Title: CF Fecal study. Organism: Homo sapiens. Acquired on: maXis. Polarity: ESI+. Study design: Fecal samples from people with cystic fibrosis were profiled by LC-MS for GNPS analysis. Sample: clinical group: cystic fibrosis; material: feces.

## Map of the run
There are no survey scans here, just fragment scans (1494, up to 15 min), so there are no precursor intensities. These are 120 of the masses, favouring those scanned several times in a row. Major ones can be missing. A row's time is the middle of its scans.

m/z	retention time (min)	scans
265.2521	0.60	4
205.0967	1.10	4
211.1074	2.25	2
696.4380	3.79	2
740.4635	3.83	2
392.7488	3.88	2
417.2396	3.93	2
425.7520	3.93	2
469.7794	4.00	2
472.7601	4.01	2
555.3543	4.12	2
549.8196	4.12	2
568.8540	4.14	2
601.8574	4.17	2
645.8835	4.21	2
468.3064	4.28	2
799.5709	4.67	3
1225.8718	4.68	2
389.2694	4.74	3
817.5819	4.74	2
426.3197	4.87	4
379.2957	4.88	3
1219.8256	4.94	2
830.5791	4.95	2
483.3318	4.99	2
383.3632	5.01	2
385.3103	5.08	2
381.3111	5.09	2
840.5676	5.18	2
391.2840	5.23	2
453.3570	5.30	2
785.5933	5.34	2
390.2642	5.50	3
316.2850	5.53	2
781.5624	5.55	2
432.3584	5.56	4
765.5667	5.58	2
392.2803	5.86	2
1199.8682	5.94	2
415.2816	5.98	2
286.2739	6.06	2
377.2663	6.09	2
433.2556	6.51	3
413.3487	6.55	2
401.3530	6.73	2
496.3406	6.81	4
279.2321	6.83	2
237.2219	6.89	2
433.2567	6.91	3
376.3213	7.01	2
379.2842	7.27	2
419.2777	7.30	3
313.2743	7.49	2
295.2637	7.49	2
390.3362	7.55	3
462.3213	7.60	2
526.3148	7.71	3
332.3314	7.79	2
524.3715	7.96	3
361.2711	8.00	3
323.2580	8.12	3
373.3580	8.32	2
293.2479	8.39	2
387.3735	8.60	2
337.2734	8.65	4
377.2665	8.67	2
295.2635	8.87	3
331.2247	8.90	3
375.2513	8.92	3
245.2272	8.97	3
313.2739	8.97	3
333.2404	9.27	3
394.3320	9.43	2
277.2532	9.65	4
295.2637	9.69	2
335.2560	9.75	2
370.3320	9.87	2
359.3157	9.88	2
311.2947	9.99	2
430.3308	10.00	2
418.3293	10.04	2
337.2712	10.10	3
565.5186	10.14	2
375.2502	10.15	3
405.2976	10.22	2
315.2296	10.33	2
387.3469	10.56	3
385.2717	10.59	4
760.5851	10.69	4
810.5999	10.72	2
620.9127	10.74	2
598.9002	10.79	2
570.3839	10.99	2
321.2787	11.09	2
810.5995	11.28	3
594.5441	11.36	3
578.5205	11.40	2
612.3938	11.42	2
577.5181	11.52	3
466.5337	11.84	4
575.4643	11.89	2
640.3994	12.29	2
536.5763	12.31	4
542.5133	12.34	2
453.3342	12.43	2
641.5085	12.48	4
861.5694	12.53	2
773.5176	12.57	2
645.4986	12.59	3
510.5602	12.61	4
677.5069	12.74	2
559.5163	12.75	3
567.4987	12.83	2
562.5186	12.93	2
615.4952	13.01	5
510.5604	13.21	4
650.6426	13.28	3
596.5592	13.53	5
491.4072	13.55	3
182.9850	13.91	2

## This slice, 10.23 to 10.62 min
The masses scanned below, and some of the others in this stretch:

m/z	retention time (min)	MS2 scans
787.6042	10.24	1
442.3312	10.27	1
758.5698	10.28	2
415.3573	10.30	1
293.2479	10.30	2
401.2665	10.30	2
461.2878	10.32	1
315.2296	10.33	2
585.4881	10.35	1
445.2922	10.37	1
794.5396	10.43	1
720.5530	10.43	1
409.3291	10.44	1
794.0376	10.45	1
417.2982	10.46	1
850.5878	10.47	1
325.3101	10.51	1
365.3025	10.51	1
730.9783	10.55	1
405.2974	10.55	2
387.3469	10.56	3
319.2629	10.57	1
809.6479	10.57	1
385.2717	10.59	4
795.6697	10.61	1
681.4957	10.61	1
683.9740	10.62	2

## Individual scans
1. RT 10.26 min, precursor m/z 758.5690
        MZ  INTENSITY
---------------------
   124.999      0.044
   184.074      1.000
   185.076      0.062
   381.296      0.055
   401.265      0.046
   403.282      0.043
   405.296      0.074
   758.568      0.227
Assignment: Fragments are those of a phosphatidylcholine. Mass fits PC 34:2, C42H80NO8P, as [M+H]+. Sum composition; the individual chains are not resolved.
Peak formulas, by exact mass:
  124.999 = C2H6O4P+
  184.074 = C5H15NO4P+
  401.265 = C18H42O7P+
  403.282 = C25H39O4+
  758.568 = precursor

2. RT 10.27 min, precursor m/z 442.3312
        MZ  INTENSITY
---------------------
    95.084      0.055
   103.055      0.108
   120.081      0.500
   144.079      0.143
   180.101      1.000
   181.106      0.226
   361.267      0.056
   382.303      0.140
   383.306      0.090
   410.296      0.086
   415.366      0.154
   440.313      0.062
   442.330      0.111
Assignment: C28H44NO3+; most likely C28H43NO3 as [M+H]+. No structure assigned. (p = 0.87). Likely class: Carboxylic acids and derivatives.
Peak formulas, by exact mass:
  103.055 = C8H7+
  120.081 = C8H10N+
  144.079 = C10H10N+
  180.101 = C10H14NO2+
  442.330 = precursor
Chance of each structure for C28H43NO3 [M+H]+:
  CCCCCCCCCCCCCC=CC=CC(=O)NC(Cc1ccccc1)C(=O)OC (in silico), p=0.12
  something else, p=0.88

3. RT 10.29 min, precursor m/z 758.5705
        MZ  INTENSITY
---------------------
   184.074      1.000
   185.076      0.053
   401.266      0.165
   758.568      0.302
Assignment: [M+H]+ of PC 34:2, C42H80NO8P (rule-based lipid annotation).
Peak formulas, by exact mass:
  184.074 = C5H15NO4P+
  758.568 = precursor

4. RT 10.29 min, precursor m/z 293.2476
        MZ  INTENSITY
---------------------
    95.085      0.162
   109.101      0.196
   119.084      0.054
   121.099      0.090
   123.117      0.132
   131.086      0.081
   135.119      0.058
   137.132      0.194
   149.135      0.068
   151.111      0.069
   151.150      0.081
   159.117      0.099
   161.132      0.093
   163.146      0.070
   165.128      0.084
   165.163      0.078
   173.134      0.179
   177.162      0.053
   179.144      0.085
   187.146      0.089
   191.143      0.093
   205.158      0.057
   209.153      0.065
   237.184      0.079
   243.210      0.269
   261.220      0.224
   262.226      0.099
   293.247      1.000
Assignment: Tentatively the lipid FA 18:3 methyl ester (C19H32O2, [M+H]+). (p = 0.66).
Peak formulas, by exact mass:
  95.085 = C7H11+
  109.101 = C8H13+
  119.084 = C9H11+
  123.117 = C9H15+
  131.086 = C10H11+
  137.132 = C10H17+
  151.111 = C10H15O+
  159.117 = C12H15+
  161.132 = C12H17+
  165.128 = C11H17O+
  165.163 = C12H21+
  191.143 = C13H19O+
  205.158 = C14H21O+ loss of C5H12O
  209.153 = C13H21O2+ loss of C6H12
  237.184 = C15H25O2+ loss of C4H8
  243.210 = C18H27+
  261.220 = C18H29O+ loss of CH4O
  293.247 = precursor

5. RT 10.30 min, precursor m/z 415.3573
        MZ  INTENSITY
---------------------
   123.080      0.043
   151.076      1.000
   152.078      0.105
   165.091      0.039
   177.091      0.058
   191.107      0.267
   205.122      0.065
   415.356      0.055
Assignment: C28H47O2+; most likely C28H46O2 as [M+H]+. No structure assigned. (p = 0.70). Likely class: Prenol lipids.
Peak formulas, by exact mass:
  123.080 = C8H11O+
  151.076 = C9H11O2+
  177.091 = C11H13O2+
  191.107 = C12H15O2+
  205.122 = C13H17O2+
  415.356 = precursor
Chance of each structure for C28H46O2 [M+H]+:
  CC(C)=CCCC(C)CCCC(C)CCCC1(C)CCc2cc(O)c(C)c(C)c2O1, p=0.28
  CC(C)=CCCC(C)CCCC(C)CCCC1(C)CCc2c(C)c(O)cc(C)c2O1, p=0.13
  something else, p=0.59

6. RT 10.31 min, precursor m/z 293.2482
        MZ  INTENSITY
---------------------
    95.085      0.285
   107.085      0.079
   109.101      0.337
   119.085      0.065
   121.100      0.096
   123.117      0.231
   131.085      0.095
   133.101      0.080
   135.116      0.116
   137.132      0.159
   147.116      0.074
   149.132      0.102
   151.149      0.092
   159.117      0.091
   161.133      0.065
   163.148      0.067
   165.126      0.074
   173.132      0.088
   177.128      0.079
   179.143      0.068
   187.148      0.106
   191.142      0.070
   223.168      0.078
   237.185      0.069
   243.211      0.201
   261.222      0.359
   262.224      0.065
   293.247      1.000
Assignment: Ion formula C19H33O2+; adduct and structure open. (p = 1.00).
Peak formulas, by exact mass:
  95.085 = C7H11+
  107.085 = C8H11+
  109.101 = C8H13+
  119.085 = C9H11+
  121.100 = C9H13+
  123.117 = C9H15+
  131.085 = C10H11+
  133.101 = C10H13+
  135.116 = C10H15+
  137.132 = C10H17+
  147.116 = C11H15+
  149.132 = C11H17+
  151.149 = C11H19+
  159.117 = C12H15+
  161.133 = C12H17+
  163.148 = C12H19+
  165.126 = C11H17O+
  177.128 = C12H17O+
  179.143 = C12H19O+
  191.142 = C13H19O+
  223.168 = C14H23O2+ loss of C5H10
  237.185 = C15H25O2+ loss of C4H8
  243.211 = C18H27+
  261.222 = C18H29O+ loss of CH4O
  293.247 = precursor

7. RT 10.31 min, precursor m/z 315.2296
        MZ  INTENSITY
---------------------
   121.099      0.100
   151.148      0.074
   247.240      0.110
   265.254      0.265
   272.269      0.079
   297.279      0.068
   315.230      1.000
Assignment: Elutes with scan 4, and together they fit one molecule, C19H32O2, as [M+H]+ there and [M+Na]+ here. The ion is then C19H32NaO2+.

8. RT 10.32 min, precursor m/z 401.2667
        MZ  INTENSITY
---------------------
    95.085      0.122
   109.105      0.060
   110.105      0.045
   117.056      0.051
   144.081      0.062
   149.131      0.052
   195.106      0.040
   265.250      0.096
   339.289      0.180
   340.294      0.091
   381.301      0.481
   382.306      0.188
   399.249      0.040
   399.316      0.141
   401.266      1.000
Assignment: By mass alone: 144.081 C10H10N+, 95.085 C7H11+.

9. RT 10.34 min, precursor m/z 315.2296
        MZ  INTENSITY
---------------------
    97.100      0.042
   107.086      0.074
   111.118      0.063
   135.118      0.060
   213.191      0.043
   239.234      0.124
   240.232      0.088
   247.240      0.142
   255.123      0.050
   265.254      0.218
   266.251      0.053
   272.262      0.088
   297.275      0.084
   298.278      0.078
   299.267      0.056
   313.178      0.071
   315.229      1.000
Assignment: Comes out with scan 4, and together they fit one molecule, C19H32O2, as [M+H]+ there and [M+Na]+ here. The ion is then C19H32NaO2+.

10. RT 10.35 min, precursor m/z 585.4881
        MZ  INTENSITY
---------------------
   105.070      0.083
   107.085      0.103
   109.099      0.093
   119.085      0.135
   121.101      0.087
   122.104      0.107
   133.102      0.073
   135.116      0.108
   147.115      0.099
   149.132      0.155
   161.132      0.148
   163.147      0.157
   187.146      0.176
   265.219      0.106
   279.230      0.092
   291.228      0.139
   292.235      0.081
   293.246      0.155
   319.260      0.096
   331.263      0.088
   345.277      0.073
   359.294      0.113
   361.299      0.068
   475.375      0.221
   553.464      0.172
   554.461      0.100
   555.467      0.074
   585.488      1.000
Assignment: Comes out with scan 4, and the two masses fit one molecule, C19H32O2, as [M+H]+ there and [2M+H]+ here. That would make the ion C38H65O4+.
Peak formulas, by exact mass:
  105.070 = C8H9+
  107.085 = C8H11+
  119.085 = C9H11+
  121.101 = C9H13+
  135.116 = C10H15+
  149.132 = C11H17+
  161.132 = C12H17+
  163.147 = C12H19+
  279.230 = C18H31O2+
  293.246 = C19H33O2+
  331.263 = C22H35O2+
  345.277 = C23H37O2+
  359.294 = C24H39O2+
  475.375 = C30H51O4+
  553.464 = C37H61O3+ loss of CH4O
  585.488 = precursor

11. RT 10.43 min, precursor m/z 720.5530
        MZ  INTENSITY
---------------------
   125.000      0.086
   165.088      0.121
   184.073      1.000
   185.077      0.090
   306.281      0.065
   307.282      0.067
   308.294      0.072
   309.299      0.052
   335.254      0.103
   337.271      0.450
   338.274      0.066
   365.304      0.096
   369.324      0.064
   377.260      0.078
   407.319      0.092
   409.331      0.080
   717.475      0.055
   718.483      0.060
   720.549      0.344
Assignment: PC 31:0, C39H78NO8P, [M+H]+; phosphatidylcholine by its class-specific fragments.
Peak formulas, by exact mass:
  125.000 = C2H6O4P+
  184.073 = C5H15NO4P+
  306.281 = C20H36NO+
  308.294 = C20H38NO+
  365.304 = C23H41O3+
  409.331 = C25H45O4+
  720.549 = precursor

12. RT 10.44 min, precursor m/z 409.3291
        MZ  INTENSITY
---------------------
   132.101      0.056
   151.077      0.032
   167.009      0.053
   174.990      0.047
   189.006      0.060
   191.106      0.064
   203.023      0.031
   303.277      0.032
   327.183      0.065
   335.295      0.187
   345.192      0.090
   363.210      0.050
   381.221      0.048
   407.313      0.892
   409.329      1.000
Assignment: Ion formula C23H46NaO4+; adduct and structure open. Another ion of the same compound would help confirm this.

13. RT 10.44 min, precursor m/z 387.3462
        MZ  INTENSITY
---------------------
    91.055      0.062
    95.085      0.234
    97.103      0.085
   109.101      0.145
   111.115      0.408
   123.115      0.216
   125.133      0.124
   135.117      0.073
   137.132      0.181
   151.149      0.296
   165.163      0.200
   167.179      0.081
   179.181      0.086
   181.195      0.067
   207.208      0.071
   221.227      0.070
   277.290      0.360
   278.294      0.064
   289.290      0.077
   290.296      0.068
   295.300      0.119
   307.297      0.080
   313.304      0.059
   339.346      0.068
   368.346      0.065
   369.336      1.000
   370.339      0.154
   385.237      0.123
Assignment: Tentatively the lipid MG 20:0 (C23H46O4, [M+H]+). (p = 0.67).
Peak formulas, by exact mass:
  91.055 = C7H7+
  95.085 = C7H11+
  109.101 = C8H13+
  125.133 = C9H17+
  135.117 = C10H15+
  137.132 = C10H17+
  151.149 = C11H19+
  165.163 = C12H21+
  167.179 = C12H23+
  181.195 = C13H25+
  277.290 = C20H37+
  289.290 = C21H37+
  295.300 = C20H39O+ loss of C3H8O3
  307.297 = C21H39O+
  369.336 = C23H45O3+ loss of H2O

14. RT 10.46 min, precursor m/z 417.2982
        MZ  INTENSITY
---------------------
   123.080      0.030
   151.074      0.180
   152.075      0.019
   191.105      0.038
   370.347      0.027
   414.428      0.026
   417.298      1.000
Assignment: Candidate ion formulas, none certain: C26H41O4+, score 0.17.

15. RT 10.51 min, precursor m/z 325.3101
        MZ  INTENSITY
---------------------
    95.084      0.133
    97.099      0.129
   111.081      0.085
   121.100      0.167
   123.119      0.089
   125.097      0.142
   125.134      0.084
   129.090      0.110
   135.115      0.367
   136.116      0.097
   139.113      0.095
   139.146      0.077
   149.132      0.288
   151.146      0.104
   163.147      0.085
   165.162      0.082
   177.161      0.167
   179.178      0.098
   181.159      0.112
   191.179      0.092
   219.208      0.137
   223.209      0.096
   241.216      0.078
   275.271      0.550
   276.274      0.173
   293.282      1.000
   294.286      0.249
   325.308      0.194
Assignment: Ion formula probably C21H41O2+. This scan alone may not settle the call. (p = 0.90).
Peak formulas, by exact mass:
  111.081 = C7H11O+
  121.100 = C9H13+
  125.097 = C8H13O+
  129.090 = C7H13O2+
  149.132 = C11H17+
  179.178 = C13H23+
  181.159 = C12H21O+
  241.216 = C15H29O2+ loss of C6H12
  275.271 = C20H35+
  293.282 = C20H37O+ loss of CH4O
  325.308 = precursor

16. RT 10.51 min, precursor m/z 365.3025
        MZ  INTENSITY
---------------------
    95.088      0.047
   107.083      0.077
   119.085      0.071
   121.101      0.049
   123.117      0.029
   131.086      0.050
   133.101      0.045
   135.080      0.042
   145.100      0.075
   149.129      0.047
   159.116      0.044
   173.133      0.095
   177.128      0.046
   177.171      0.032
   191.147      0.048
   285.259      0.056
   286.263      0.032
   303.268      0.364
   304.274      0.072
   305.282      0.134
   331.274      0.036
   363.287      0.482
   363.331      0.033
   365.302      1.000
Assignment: Ion formula probably C21H42NaO3+. Another ion of the same compound would help confirm this.

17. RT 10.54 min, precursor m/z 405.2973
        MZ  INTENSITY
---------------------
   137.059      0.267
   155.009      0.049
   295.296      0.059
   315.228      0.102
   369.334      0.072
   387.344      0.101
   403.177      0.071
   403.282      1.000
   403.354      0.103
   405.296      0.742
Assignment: Ion formula probably C23H42NaO4+. Another ion of the same compound would help confirm this.

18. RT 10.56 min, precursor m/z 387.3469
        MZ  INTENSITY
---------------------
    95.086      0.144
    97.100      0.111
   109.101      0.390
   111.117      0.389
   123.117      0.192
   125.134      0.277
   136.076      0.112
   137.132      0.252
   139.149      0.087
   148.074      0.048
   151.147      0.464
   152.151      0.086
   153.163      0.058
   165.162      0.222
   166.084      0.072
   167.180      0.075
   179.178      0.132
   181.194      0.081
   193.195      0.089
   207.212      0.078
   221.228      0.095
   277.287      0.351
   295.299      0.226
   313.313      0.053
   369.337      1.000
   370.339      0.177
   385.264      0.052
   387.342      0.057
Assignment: Ion formula C23H47O4+; adduct and structure open. (p = 1.00).
Peak formulas, by exact mass:
  95.086 = C7H11+
  97.100 = C7H13+
  109.101 = C8H13+
  111.117 = C8H15+
  123.117 = C9H15+
  137.132 = C10H17+
  139.149 = C10H19+
  151.147 = C11H19+
  153.163 = C11H21+
  167.180 = C12H23+
  179.178 = C13H23+
  181.194 = C13H25+
  193.195 = C14H25+
  277.287 = C20H37+
  295.299 = C20H39O+ loss of C3H8O3
  369.337 = C23H45O3+ loss of H2O
  387.342 = precursor

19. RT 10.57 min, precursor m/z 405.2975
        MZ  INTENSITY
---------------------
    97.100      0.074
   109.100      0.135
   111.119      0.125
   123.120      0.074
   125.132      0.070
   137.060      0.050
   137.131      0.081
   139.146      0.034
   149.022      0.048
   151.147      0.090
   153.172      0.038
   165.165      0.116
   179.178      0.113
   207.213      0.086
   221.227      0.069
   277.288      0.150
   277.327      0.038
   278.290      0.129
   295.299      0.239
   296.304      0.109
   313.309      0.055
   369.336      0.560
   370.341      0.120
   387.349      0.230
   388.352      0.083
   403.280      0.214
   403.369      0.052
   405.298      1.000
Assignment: Ion formula C23H42NaO4+; adduct and structure open. Another ion of the same compound would help confirm this.

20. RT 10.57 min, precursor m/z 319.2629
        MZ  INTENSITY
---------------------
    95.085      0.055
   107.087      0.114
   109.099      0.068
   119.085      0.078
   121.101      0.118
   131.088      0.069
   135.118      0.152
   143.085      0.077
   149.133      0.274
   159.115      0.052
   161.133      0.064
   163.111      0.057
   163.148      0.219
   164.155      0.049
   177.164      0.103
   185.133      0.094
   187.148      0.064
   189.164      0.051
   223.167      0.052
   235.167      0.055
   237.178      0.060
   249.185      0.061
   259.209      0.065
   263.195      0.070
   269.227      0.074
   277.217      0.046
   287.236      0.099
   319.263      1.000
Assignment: Tentatively the lipid FA 20:4 methyl ester (C21H34O2, [M+H]+). (p = 0.56).
Peak formulas, by exact mass:
  95.085 = C7H11+
  119.085 = C9H11+
  121.101 = C9H13+
  143.085 = C11H11+
  149.133 = C11H17+
  161.133 = C12H17+
  163.111 = C11H15O+
  163.148 = C12H19+
  177.164 = C13H21+
  187.148 = C14H19+
  189.164 = C14H21+
  249.185 = C16H25O2+ loss of C5H10
  269.227 = C20H29+
  277.217 = C18H29O2+ loss of C3H6
  287.236 = C20H31O+ loss of CH4O
  319.263 = precursor

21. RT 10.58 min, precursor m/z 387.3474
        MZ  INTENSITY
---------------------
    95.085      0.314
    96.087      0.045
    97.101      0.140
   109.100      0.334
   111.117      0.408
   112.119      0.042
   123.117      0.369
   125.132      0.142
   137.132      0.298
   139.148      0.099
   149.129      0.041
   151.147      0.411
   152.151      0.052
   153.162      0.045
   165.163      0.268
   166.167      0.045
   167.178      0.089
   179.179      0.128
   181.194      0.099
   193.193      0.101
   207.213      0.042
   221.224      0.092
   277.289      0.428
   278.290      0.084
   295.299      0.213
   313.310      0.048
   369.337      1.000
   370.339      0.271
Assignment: Ion formula C23H47O4+; adduct and structure open. (p = 1.00).
Peak formulas, by exact mass:
  95.085 = C7H11+
  97.101 = C7H13+
  109.100 = C8H13+
  111.117 = C8H15+
  123.117 = C9H15+
  125.132 = C9H17+
  137.132 = C10H17+
  139.148 = C10H19+
  151.147 = C11H19+
  153.162 = C11H21+
  165.163 = C12H21+
  179.179 = C13H23+
  181.194 = C13H25+
  277.289 = C20H37+
  295.299 = C20H39O+ loss of C3H8O3
  313.310 = C20H41O2+ loss of C3H6O2
  369.337 = C23H45O3+ loss of H2O

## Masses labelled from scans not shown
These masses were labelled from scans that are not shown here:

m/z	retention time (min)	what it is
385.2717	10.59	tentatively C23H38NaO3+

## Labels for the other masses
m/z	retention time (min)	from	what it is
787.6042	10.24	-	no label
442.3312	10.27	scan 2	probably C28H43NO3 [M+H]+
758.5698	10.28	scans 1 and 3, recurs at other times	PC 34:2, C42H80NO8P [M+H]+ (perhaps background, or a peak's tail)
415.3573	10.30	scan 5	probably C28H46O2 [M+H]+
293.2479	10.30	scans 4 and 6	tentatively FA 18:3 methyl ester, C19H32O2 [M+H]+
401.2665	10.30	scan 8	no label
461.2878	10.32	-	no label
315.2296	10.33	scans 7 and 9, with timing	probably [M+Na]+ of the molecule that gives 293.2479 (tentatively FA 18:3 methyl ester)
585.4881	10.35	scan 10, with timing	probably [2M+H]+ of the molecule that gives 293.2479 (tentatively FA 18:3 methyl ester)
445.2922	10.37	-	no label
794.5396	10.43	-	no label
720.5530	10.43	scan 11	PC 31:0, C39H78NO8P [M+H]+
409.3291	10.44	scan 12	probably C23H46NaO4+
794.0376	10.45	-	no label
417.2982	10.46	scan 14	no label
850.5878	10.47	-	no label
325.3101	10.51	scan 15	tentatively C21H41O2+
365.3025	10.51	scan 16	tentatively C21H42NaO3+
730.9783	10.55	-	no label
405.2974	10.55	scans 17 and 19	tentatively C23H42NaO4+
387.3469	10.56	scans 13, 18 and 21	tentatively MG 20:0, C23H46O4 [M+H]+
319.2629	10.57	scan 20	tentatively FA 20:4 methyl ester, C21H34O2 [M+H]+
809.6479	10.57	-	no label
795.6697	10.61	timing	probably [2M+Na]+ of the molecule that gives 387.3469 (tentatively MG 20:0)
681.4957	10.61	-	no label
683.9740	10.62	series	probably an ethoxylated polymer, in a series 44.026 Da apart in neutral mass

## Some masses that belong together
- At 10.30 min, 3 masses probably come from one molecule, tentatively FA 18:3 methyl ester (C19H32O2): 293.2479 [M+H]+, 315.2296 [M+Na]+ and 585.4881 [2M+H]+.
- At 10.56 min, 2 masses probably come from one molecule, tentatively MG 20:0 (C23H46O4): 387.3469 [M+H]+ and 795.6697 [2M+Na]+.